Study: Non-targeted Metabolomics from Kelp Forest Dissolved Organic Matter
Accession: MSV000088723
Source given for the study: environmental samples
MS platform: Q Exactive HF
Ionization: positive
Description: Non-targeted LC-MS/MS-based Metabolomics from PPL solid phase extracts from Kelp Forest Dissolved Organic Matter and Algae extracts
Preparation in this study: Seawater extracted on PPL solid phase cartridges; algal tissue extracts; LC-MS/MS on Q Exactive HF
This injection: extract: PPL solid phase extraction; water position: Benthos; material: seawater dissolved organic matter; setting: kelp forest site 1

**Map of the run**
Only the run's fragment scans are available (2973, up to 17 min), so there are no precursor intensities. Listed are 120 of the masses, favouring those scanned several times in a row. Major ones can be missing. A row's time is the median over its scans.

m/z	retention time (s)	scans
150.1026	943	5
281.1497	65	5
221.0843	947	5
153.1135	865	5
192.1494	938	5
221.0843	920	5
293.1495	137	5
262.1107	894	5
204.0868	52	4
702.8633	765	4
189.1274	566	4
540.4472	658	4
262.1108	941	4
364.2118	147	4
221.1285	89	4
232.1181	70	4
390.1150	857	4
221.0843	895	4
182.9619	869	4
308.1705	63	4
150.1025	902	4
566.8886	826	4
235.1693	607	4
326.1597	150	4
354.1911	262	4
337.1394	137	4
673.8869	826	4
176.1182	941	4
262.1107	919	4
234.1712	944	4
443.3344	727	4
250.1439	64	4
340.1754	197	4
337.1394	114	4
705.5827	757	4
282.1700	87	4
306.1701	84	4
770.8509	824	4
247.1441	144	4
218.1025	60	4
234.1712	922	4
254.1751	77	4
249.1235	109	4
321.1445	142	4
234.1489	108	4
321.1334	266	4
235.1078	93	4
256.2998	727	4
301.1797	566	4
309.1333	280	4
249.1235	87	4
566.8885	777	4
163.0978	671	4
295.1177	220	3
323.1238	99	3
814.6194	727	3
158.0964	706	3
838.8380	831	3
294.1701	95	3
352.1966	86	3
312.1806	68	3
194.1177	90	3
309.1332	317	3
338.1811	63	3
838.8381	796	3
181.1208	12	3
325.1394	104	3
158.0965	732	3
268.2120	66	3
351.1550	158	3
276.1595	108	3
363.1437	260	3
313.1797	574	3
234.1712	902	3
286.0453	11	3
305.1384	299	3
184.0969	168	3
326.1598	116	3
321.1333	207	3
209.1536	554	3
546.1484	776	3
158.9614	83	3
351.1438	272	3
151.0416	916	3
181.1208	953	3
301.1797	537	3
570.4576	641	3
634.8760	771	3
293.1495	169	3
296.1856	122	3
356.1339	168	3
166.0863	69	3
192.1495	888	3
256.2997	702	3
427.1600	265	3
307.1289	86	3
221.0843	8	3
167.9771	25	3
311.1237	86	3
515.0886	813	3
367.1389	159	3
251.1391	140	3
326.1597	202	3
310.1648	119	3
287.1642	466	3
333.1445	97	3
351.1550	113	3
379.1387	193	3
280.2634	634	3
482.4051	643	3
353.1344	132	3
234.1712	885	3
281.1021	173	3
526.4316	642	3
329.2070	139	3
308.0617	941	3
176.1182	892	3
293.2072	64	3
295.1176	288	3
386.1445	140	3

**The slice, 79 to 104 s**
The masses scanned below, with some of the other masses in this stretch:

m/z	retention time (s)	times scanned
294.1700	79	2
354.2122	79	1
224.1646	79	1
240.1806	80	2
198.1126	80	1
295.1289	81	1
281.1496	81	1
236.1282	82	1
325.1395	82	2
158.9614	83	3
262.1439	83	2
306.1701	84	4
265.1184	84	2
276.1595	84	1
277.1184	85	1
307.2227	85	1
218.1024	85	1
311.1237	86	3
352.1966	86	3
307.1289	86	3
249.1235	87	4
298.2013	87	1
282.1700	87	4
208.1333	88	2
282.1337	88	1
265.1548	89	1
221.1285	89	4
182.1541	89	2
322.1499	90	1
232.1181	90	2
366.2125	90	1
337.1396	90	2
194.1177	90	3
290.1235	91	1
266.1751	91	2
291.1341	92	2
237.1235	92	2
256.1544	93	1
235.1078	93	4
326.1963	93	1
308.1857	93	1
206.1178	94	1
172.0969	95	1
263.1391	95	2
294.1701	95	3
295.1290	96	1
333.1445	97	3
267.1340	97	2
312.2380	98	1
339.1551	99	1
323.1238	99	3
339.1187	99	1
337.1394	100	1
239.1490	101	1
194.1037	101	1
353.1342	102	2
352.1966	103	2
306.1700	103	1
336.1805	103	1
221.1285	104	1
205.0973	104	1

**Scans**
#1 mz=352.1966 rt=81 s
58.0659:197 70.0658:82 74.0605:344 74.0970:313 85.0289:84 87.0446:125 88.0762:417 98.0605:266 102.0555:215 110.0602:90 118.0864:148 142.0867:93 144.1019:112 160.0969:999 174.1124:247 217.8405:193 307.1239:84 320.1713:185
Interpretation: C15H30NO8+; most likely C15H29NO8 as [M+H]+. No structure assigned. Likely class: Organooxygen compounds.
Assigned peaks:
320.1713 = C14H26NO7+ loss of CH4O
174.1124 = C8H16NO3+
160.0969 = C7H14NO3+
144.1019 = C7H14NO2+
142.0867 = C7H12NO2+
118.0864 = C5H12NO2+
110.0602 = C6H8NO+
102.0555 = C4H8NO2+
98.0605 = C5H8NO+
88.0762 = C4H10NO+
87.0446 = C4H7O2+
85.0289 = C4H5O2+
74.0970 = C4H12N+
74.0605 = C3H8NO+
70.0658 = C4H8N+
58.0659 = C3H8N+

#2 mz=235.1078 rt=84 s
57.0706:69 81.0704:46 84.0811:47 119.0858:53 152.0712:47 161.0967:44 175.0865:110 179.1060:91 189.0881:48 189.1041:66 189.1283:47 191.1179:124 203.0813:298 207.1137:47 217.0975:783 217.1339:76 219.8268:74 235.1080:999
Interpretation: Ion formula C12H15N2O3+; adduct and structure open.
Assigned peaks:
235.1080 = precursor
217.0975 = C12H13N2O2+ loss of H2O
207.1137 = C11H15N2O2+ loss of CO
203.0813 = C11H11N2O2+ loss of CH4O
191.1179 = C11H15N2O+ loss of CO2
175.0865 = C10H11N2O+ loss of C2H4O2
161.0967 = C11H13O+ loss of CH2N2O2
152.0712 = C8H10NO2+ loss of C4H5NO
119.0858 = C9H11+
84.0811 = C5H10N+
81.0704 = C6H9+
57.0706 = C4H9+

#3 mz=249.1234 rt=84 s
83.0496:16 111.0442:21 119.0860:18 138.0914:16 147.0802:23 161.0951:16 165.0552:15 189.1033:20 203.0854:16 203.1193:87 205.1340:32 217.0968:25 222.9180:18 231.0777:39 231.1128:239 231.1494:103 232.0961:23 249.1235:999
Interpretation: Ion formula C13H17N2O3+; adduct and structure open.
Assigned peaks:
249.1235 = precursor
231.1128 = C13H15N2O2+ loss of H2O
217.0968 = C12H13N2O2+ loss of CH4O
205.1340 = C12H17N2O+ loss of CO2
203.1193 = C12H15N2O+ loss of CH2O2
189.1033 = C11H13N2O+ loss of C2H4O2
165.0552 = C9H9O3+ loss of C4H8N2
147.0802 = C10H11O+
138.0914 = C8H12NO+
119.0860 = C9H11+
111.0442 = C6H7O2+
83.0496 = C5H7O+

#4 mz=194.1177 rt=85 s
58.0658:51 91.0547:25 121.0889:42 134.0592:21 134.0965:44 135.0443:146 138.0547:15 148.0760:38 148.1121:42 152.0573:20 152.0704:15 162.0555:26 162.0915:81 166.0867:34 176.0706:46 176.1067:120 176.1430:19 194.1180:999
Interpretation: Ion formula C11H16NO2+; adduct and structure open.
Assigned peaks:
194.1180 = precursor
176.1067 = C11H14NO+ loss of H2O
166.0867 = C9H12NO2+ loss of C2H4
162.0915 = C10H12NO+ loss of CH4O
152.0704 = C8H10NO2+ loss of C3H6
148.1121 = C10H14N+ loss of CH2O2
148.0760 = C9H10NO+ loss of C2H6O
138.0547 = C7H8NO2+ loss of C4H8
135.0443 = C8H7O2+ loss of C3H9N
134.0965 = C9H12N+ loss of C2H4O2
121.0889 = C8H11N+•
91.0547 = C7H7+
58.0658 = C3H8N+

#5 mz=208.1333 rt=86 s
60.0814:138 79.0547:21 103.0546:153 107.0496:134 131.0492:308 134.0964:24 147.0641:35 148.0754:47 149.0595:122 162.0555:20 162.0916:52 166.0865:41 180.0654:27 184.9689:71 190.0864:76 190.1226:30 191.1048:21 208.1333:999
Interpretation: Ion formula C12H18NO2+; adduct and structure open.
Assigned peaks:
208.1333 = precursor
190.1226 = C12H16NO+ loss of H2O
166.0865 = C9H12NO2+ loss of C3H6
162.0916 = C10H12NO+ loss of C2H6O
149.0595 = C9H9O2+ loss of C3H9N
148.0754 = C9H10NO+ loss of C3H8O
134.0964 = C9H12N+ loss of C3H6O2
131.0492 = C9H7O+
107.0496 = C7H7O+
103.0546 = C8H7+
79.0547 = C6H7+
60.0814 = C3H10N+

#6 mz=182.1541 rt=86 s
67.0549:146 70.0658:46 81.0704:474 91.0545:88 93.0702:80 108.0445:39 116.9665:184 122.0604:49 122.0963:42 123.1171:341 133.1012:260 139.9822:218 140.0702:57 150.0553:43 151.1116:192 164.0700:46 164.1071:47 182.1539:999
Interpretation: Ion formula C11H20NO+; adduct and structure open.
Assigned peaks:
182.1539 = precursor
151.1116 = C10H15O+ loss of CH5N
133.1012 = C10H13+
123.1171 = C9H15+ loss of C2H5NO
122.0963 = C8H12N+ loss of C3H8O
93.0702 = C7H9+ loss of C4H11NO
91.0545 = C7H7+
81.0704 = C6H9+
70.0658 = C4H8N+
67.0549 = C5H7+

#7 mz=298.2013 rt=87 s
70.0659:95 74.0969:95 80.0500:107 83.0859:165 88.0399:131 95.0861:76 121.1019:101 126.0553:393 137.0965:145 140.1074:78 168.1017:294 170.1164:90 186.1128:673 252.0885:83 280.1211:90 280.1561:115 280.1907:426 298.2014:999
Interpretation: Ion formula C16H28NO4+; adduct and structure open.
Assigned peaks:
298.2014 = precursor
280.1907 = C16H26NO3+ loss of H2O
186.1128 = C9H16NO3+
168.1017 = C9H14NO2+
140.1074 = C8H14NO+
137.0965 = C9H13O+
126.0553 = C6H8NO2+
121.1019 = C9H13+
95.0861 = C7H11+
88.0399 = C3H6NO2+
83.0859 = C6H11+
80.0500 = C5H6N+
74.0969 = C4H12N+
70.0659 = C4H8N+

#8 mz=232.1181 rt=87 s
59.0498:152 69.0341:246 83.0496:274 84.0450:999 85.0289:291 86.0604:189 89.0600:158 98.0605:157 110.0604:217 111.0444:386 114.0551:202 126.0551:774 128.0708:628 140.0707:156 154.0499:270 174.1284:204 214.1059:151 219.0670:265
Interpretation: Ion formula C10H18NO5+; adduct and structure open.
Assigned peaks:
154.0499 = C7H8NO3+
140.0707 = C7H10NO2+ loss of C3H8O3
128.0708 = C6H10NO2+
126.0551 = C6H8NO2+
114.0551 = C5H8NO2+
111.0444 = C6H7O2+
110.0604 = C6H8NO+
98.0605 = C5H8NO+
89.0600 = C4H9O2+
86.0604 = C4H8NO+
85.0289 = C4H5O2+
84.0450 = C4H6NO+
83.0496 = C5H7O+
69.0341 = C4H5O+
59.0498 = C3H7O+

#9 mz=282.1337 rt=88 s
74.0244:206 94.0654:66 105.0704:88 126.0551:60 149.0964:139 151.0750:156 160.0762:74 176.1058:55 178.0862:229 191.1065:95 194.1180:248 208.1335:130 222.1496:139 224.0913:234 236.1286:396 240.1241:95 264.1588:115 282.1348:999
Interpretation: C14H20NO5+; most likely C14H19NO5 as [M+H]+. No structure assigned.
Chance of each structure for C14H19NO5 [M+H]+:
CC(=O)C=CC=C(C)C1CNC(C(=O)O)C1CC(=O)O (in silico) (0.22)
none of these (0.78)
Assigned peaks:
282.1348 = precursor
240.1241 = C12H18NO4+ loss of C2H2O
236.1286 = C13H18NO3+ loss of CH2O2
208.1335 = C12H18NO2+ loss of C2H2O3
194.1180 = C11H16NO2+ loss of C3H4O3
191.1065 = C12H15O2+ loss of C2H5NO3
178.0862 = C10H12NO2+
160.0762 = C10H10NO+
151.0750 = C9H11O2+
149.0964 = C10H13O+
126.0551 = C6H8NO2+
105.0704 = C8H9+
94.0654 = C6H8N+
74.0244 = C2H4NO2+

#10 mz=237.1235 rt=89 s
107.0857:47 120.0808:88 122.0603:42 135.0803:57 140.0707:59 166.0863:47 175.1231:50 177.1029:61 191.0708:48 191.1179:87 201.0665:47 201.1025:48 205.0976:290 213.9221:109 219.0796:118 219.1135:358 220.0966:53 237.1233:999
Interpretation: Ion formula C12H17N2O3+; adduct and structure open.
Assigned peaks:
237.1233 = precursor
220.0966 = C12H14NO3+ loss of NH3
219.1135 = C12H15N2O2+ loss of H2O
205.0976 = C11H13N2O2+ loss of CH4O
201.1025 = C12H13N2O+ loss of 2 H2O
191.1179 = C11H15N2O+ loss of CH2O2
191.0708 = C11H11O3+ loss of CH6N2
177.1029 = C10H13N2O+ loss of C2H4O2
175.1231 = C11H15N2+ loss of CH2O3
166.0863 = C9H12NO2+ loss of C3H5NO
140.0707 = C7H10NO2+ loss of C5H7NO
135.0803 = C9H11O+
122.0603 = C7H8NO+
120.0808 = C8H10N+
107.0857 = C8H11+

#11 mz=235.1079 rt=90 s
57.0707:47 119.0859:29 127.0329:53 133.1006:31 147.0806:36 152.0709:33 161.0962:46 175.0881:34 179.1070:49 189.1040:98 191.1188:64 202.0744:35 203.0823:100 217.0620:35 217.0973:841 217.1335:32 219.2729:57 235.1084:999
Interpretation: Ion formula C12H15N2O3+; adduct and structure open.
Assigned peaks:
235.1084 = precursor
217.0973 = C12H13N2O2+ loss of H2O
203.0823 = C11H11N2O2+ loss of CH4O
191.1188 = C11H15N2O+ loss of CO2
179.1070 = C11H15O2+ loss of CN2O
161.0962 = C11H13O+ loss of CH2N2O2
147.0806 = C10H11O+ loss of C2H4N2O2
57.0707 = C4H9+

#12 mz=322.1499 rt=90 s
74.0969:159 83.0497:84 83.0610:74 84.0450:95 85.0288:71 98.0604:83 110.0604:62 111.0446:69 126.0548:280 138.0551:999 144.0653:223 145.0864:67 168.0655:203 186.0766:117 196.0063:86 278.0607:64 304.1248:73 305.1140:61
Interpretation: C13H24NO8+; most likely C13H23NO8 as [M+H]+. No structure assigned.
Assigned peaks:
186.0766 = C8H12NO4+
168.0655 = C8H10NO3+
145.0864 = C7H13O3+
144.0653 = C6H10NO3+
138.0551 = C7H8NO2+
126.0548 = C6H8NO2+
111.0446 = C6H7O2+
110.0604 = C6H8NO+
98.0604 = C5H8NO+
85.0288 = C4H5O2+
84.0450 = C4H6NO+
83.0497 = C5H7O+
74.0969 = C4H12N+

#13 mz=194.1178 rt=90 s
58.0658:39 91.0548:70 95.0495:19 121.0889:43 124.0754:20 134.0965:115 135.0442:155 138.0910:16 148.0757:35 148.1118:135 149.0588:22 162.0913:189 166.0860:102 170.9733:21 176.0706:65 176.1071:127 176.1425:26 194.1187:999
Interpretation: Ion formula C11H16NO2+; adduct and structure open.
Assigned peaks:
194.1187 = precursor
176.1071 = C11H14NO+ loss of H2O
166.0860 = C9H12NO2+ loss of C2H4
162.0913 = C10H12NO+ loss of CH4O
148.1118 = C10H14N+ loss of CH2O2
148.0757 = C9H10NO+ loss of C2H6O
138.0910 = C8H12NO+ loss of C3H4O
135.0442 = C8H7O2+ loss of C3H9N
134.0965 = C9H12N+ loss of C2H4O2
124.0754 = C7H10NO+ loss of C4H6O
121.0889 = C8H11N+•
95.0495 = C6H7O+ loss of C5H9NO
91.0548 = C7H7+
58.0658 = C3H8N+

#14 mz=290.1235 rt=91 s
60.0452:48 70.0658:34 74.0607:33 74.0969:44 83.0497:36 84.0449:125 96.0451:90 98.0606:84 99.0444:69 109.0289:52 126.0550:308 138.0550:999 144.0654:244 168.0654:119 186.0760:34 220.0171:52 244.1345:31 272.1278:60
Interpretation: Ion formula C12H20NO7+; adduct and structure open. Likely class: Organooxygen compounds.
Chance of each structure for C12H19NO7 [M+H]+:
C=C(C)C(=O)OC1OC(CO)C(O)C(O)C1NC(C)=O (0.13)
CC(=O)N(C(=O)C1CC1)C1C(O)OC(CO)C(O)C1O (in silico) (0.04)
C=C(C)C(=O)OCC1OC(O)C(NC(C)=O)C(O)C1O (0.03)
none of these (0.80)
Assigned peaks:
168.0654 = C8H10NO3+
144.0654 = C6H10NO3+
138.0550 = C7H8NO2+
126.0550 = C6H8NO2+
109.0289 = C6H5O2+
99.0444 = C5H7O2+
98.0606 = C5H8NO+
96.0451 = C5H6NO+
84.0449 = C4H6NO+
74.0969 = C4H12N+
60.0452 = C2H6NO+

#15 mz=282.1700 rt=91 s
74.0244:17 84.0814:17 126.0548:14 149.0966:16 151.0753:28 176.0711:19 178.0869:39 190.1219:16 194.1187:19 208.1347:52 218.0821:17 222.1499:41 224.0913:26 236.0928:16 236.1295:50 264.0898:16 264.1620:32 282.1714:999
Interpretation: Ion formula C15H24NO4+; adduct and structure open.
Assigned peaks:
282.1714 = precursor
236.1295 = C13H18NO3+ loss of C2H6O
222.1499 = C13H20NO2+ loss of C2H4O2
208.1347 = C12H18NO2+ loss of C3H6O2
194.1187 = C11H16NO2+ loss of C4H8O2
178.0869 = C10H12NO2+
151.0753 = C9H11O2+
149.0966 = C10H13O+
126.0548 = C6H8NO2+
84.0814 = C5H10N+
74.0244 = C2H4NO2+

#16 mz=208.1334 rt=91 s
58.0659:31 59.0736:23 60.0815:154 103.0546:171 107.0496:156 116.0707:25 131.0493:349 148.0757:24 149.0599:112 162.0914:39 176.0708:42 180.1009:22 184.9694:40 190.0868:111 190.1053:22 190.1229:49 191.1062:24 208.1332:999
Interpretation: Ion formula C12H18NO2+; adduct and structure open.
Assigned peaks:
208.1332 = precursor
191.1062 = C12H15O2+ loss of NH3
190.1229 = C12H16NO+ loss of H2O
162.0914 = C10H12NO+ loss of C2H6O
149.0599 = C9H9O2+ loss of C3H9N
148.0757 = C9H10NO+ loss of C3H8O
131.0493 = C9H7O+
116.0707 = C5H10NO2+ loss of C7H8
107.0496 = C7H7O+
103.0546 = C8H7+
60.0815 = C3H10N+
58.0659 = C3H8N+

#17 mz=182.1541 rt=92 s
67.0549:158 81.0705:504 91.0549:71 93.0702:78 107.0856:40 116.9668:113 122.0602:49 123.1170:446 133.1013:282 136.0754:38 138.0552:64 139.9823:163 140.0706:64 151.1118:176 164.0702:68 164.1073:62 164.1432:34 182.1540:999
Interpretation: Ion formula C11H20NO+; adduct and structure open.
Assigned peaks:
182.1540 = precursor
164.1432 = C11H18N+ loss of H2O
151.1118 = C10H15O+ loss of CH5N
133.1013 = C10H13+
123.1170 = C9H15+ loss of C2H5NO
107.0856 = C8H11+ loss of C3H9NO
93.0702 = C7H9+ loss of C4H11NO
91.0549 = C7H7+
81.0705 = C6H9+
67.0549 = C5H7+

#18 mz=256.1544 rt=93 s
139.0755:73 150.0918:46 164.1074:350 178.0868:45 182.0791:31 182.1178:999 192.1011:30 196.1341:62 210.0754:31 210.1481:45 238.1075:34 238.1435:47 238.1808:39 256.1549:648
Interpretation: Ion formula C13H22NO4+; adduct and structure open.
Assigned peaks:
256.1549 = precursor
238.1435 = C13H20NO3+ loss of H2O
196.1341 = C11H18NO2+ loss of C2H4O2
182.1178 = C10H16NO2+ loss of C3H6O2
178.0868 = C10H12NO2+
164.1074 = C10H14NO+ loss of C3H8O3
150.0918 = C9H12NO+
139.0755 = C8H11O2+

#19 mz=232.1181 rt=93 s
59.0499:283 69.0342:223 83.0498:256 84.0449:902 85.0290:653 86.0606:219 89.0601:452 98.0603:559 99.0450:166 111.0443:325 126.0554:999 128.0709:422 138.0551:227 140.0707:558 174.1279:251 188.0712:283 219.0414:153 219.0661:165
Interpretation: Ion formula C10H18NO5+; adduct and structure open.
Assigned peaks:
140.0707 = C7H10NO2+ loss of C3H8O3
138.0551 = C7H8NO2+
128.0709 = C6H10NO2+
126.0554 = C6H8NO2+
111.0443 = C6H7O2+
99.0450 = C5H7O2+
98.0603 = C5H8NO+
89.0601 = C4H9O2+
86.0606 = C4H8NO+
85.0290 = C4H5O2+
84.0449 = C4H6NO+
83.0498 = C5H7O+
69.0342 = C4H5O+
59.0499 = C3H7O+

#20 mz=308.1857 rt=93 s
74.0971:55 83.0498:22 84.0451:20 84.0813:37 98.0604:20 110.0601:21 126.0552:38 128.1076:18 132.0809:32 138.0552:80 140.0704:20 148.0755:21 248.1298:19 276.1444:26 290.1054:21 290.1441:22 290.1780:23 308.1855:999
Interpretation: Ion formula C17H26NO4+; adduct and structure open.
Assigned peaks:
308.1855 = precursor
148.0755 = C9H10NO+
140.0704 = C7H10NO2+
138.0552 = C7H8NO2+
132.0809 = C9H10N+
128.1076 = C7H14NO+
126.0552 = C6H8NO2+
110.0601 = C6H8NO+
98.0604 = C5H8NO+
84.0813 = C5H10N+
84.0451 = C4H6NO+
83.0498 = C5H7O+
74.0971 = C4H12N+

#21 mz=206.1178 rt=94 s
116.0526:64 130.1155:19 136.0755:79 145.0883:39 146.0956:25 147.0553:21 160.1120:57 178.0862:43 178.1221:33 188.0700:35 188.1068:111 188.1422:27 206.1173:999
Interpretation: Ion formula C12H16NO2+; adduct and structure open.
Assigned peaks:
206.1173 = precursor
188.1068 = C12H14NO+ loss of H2O
178.0862 = C10H12NO2+ loss of C2H4
160.1120 = C11H14N+ loss of CH2O2
145.0883 = C10H11N+•
136.0755 = C8H10NO+ loss of C4H6O

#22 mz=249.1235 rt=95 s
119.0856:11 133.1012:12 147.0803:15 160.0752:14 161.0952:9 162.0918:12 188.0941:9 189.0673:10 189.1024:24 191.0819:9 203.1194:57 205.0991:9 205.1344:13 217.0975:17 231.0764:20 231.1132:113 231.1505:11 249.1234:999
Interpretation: Ion formula C13H17N2O3+; adduct and structure open.
Assigned peaks:
249.1234 = precursor
231.1132 = C13H15N2O2+ loss of H2O
217.0975 = C12H13N2O2+ loss of CH4O
205.1344 = C12H17N2O+ loss of CO2
203.1194 = C12H15N2O+ loss of CH2O2
191.0819 = C10H11N2O2+ loss of C3H6O
189.1024 = C11H13N2O+ loss of C2H4O2
189.0673 = C10H9N2O2+ loss of C3H8O
162.0918 = C10H12NO+ loss of C3H5NO2
160.0752 = C10H10NO+ loss of C3H7NO2
147.0803 = C10H11O+
133.1012 = C10H13+
119.0856 = C9H11+

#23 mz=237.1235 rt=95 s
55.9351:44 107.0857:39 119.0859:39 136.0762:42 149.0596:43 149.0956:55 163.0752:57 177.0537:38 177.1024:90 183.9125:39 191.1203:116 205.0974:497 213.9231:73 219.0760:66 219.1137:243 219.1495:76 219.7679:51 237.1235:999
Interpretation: Ion formula C12H17N2O3+; adduct and structure open.
Assigned peaks:
237.1235 = precursor
219.1137 = C12H15N2O2+ loss of H2O
205.0974 = C11H13N2O2+ loss of CH4O
177.1024 = C10H13N2O+ loss of C2H4O2
163.0752 = C10H11O2+ loss of C2H6N2O
149.0956 = C10H13O+ loss of C2H4N2O2
149.0596 = C9H9O2+ loss of C3H8N2O
136.0762 = C8H10NO+
119.0859 = C9H11+
107.0857 = C8H11+

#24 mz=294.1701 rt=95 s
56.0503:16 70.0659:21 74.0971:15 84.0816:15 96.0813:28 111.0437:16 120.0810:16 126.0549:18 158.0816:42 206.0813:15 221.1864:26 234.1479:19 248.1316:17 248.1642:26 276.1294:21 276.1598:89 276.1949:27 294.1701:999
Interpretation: Ion formula C16H24NO4+; adduct and structure open.
Assigned peaks:
294.1701 = precursor
276.1598 = C16H22NO3+ loss of H2O
206.0813 = C11H12NO3+ loss of C5H12O
158.0816 = C7H12NO3+
126.0549 = C6H8NO2+
120.0810 = C8H10N+
111.0437 = C6H7O2+
96.0813 = C6H10N+
84.0816 = C5H10N+
74.0971 = C4H12N+
70.0659 = C4H8N+
56.0503 = C3H6N+

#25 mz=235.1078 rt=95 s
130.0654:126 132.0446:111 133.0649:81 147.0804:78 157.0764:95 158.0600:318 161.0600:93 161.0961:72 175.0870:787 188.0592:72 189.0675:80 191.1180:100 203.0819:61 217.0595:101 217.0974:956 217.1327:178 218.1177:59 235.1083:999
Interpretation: Ion formula C12H15N2O3+; adduct and structure open.
Assigned peaks:
235.1083 = precursor
217.0974 = C12H13N2O2+ loss of H2O
203.0819 = C11H11N2O2+ loss of CH4O
191.1180 = C11H15N2O+ loss of CO2
175.0870 = C10H11N2O+ loss of C2H4O2
161.0961 = C11H13O+ loss of CH2N2O2
161.0600 = C10H9O2+ loss of C2H6N2O
158.0600 = C10H8NO+ loss of C2H7NO2
157.0764 = C10H9N2+ loss of C2H6O3
147.0804 = C10H11O+ loss of C2H4N2O2
133.0649 = C9H9O+
132.0446 = C8H6NO+
130.0654 = C9H8N+

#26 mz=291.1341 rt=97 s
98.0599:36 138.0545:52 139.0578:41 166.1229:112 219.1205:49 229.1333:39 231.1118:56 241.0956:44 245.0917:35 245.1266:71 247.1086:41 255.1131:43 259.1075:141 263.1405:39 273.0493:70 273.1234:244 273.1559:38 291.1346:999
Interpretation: Ion formula C15H19N2O4+; adduct and structure open.
Assigned peaks:
291.1346 = precursor
273.1234 = C15H17N2O3+ loss of H2O
263.1405 = C14H19N2O3+ loss of CO
259.1075 = C14H15N2O3+ loss of CH4O
255.1131 = C15H15N2O2+ loss of 2 H2O
247.1086 = C13H15N2O3+ loss of C2H4O
229.1333 = C14H17N2O+ loss of CH2O3
166.1229 = C10H16NO+
138.0545 = C7H8NO2+
98.0599 = C5H8NO+

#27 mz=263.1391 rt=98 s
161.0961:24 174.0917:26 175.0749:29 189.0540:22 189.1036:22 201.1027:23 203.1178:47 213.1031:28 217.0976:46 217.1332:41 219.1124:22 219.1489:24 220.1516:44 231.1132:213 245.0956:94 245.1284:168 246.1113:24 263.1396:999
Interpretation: Ion formula C14H19N2O3+; adduct and structure open.
Assigned peaks:
263.1396 = precursor
245.1284 = C14H17N2O2+ loss of H2O
231.1132 = C13H15N2O2+ loss of CH4O
219.1489 = C13H19N2O+ loss of CO2
219.1124 = C12H15N2O2+ loss of C2H4O
217.1332 = C13H17N2O+ loss of CH2O2
217.0976 = C12H13N2O2+ loss of C2H6O
213.1031 = C13H13N2O+
203.1178 = C12H15N2O+ loss of C2H4O2
201.1027 = C12H13N2O+ loss of C2H6O2
189.1036 = C11H13N2O+ loss of C3H6O2
175.0749 = C11H11O2+ loss of C3H8N2O
174.0917 = C11H12NO+ loss of C3H7NO2
161.0961 = C11H13O+

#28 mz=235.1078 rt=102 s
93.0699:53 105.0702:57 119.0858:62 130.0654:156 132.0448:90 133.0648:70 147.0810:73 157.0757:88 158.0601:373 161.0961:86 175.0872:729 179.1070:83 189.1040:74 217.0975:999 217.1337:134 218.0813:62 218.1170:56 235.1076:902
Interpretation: Ion formula C12H15N2O3+; adduct and structure open.
Assigned peaks:
235.1076 = precursor
218.0813 = C12H12NO3+ loss of NH3
217.0975 = C12H13N2O2+ loss of H2O
179.1070 = C11H15O2+ loss of CN2O
175.0872 = C10H11N2O+ loss of C2H4O2
161.0961 = C11H13O+ loss of CH2N2O2
158.0601 = C10H8NO+ loss of C2H7NO2
157.0757 = C10H9N2+ loss of C2H6O3
147.0810 = C10H11O+ loss of C2H4N2O2
133.0648 = C9H9O+
132.0448 = C8H6NO+
130.0654 = C9H8N+
119.0858 = C9H11+
105.0702 = C8H9+
93.0699 = C7H9+

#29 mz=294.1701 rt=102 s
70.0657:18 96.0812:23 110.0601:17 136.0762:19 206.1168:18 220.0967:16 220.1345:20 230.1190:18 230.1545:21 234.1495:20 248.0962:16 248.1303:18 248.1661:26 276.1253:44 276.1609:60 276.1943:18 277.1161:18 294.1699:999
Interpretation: Ion formula C16H24NO4+; adduct and structure open.
Assigned peaks:
294.1699 = precursor
276.1609 = C16H22NO3+ loss of H2O
248.1661 = C15H22NO2+ loss of CH2O2
234.1495 = C14H20NO2+ loss of C2H4O2
230.1545 = C15H20NO+ loss of CH2O2 + H2O
230.1190 = C14H16NO2+
220.1345 = C13H18NO2+ loss of C3H6O2
220.0967 = C12H14NO3+ loss of C4H10O
136.0762 = C8H10NO+
110.0601 = C6H8NO+
96.0812 = C6H10N+
70.0657 = C4H8N+

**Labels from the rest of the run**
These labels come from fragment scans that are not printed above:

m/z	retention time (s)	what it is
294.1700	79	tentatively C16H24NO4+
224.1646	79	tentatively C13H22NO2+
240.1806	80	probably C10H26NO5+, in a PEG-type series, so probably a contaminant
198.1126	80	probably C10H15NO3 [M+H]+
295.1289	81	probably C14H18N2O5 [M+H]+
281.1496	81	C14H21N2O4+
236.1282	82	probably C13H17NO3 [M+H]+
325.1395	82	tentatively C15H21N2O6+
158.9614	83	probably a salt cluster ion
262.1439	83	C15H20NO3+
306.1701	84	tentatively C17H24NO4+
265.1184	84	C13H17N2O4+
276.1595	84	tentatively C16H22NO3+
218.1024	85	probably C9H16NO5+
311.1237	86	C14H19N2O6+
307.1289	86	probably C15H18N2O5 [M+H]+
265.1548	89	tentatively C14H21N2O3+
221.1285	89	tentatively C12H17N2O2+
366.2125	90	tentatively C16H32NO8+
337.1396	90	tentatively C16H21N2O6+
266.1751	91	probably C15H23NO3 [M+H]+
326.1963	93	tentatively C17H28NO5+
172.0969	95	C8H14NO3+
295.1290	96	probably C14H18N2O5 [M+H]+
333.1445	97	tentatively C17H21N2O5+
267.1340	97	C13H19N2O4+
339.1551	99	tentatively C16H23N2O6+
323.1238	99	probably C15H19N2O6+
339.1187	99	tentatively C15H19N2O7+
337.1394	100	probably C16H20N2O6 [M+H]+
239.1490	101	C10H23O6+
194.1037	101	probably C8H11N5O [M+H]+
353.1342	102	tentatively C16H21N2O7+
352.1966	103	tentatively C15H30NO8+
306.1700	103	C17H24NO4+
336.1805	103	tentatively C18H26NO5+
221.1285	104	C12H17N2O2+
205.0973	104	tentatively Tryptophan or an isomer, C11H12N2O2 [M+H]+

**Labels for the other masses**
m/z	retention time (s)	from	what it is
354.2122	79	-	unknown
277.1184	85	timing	probably [M+H-H2O]+ of the molecule that gives 295.1289 (C14H18N2O5)
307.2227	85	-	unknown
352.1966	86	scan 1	probably C15H29NO8 [M+H]+
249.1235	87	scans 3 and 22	C13H17N2O3+
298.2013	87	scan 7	C16H28NO4+
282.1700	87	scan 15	C15H24NO4+
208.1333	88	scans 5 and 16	C12H18NO2+
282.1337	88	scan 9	probably C14H19NO5 [M+H]+
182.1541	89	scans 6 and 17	C11H20NO+
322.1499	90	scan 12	probably C13H23NO8 [M+H]+
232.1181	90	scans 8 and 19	C10H18NO5+
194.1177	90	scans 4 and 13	C11H16NO2+
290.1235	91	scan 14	C12H20NO7+
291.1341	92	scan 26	C15H19N2O4+
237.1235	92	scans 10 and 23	C12H17N2O3+
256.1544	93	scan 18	C13H22NO4+
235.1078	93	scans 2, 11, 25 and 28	C12H15N2O3+
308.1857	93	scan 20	C17H26NO4+
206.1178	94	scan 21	C12H16NO2+
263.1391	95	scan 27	C14H19N2O3+
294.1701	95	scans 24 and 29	C16H24NO4+
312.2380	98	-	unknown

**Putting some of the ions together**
- At 81 s, 2 masses probably come from one molecule, C14H18N2O5: 295.1289 [M+H]+ and 277.1184 [M+H-H2O]+.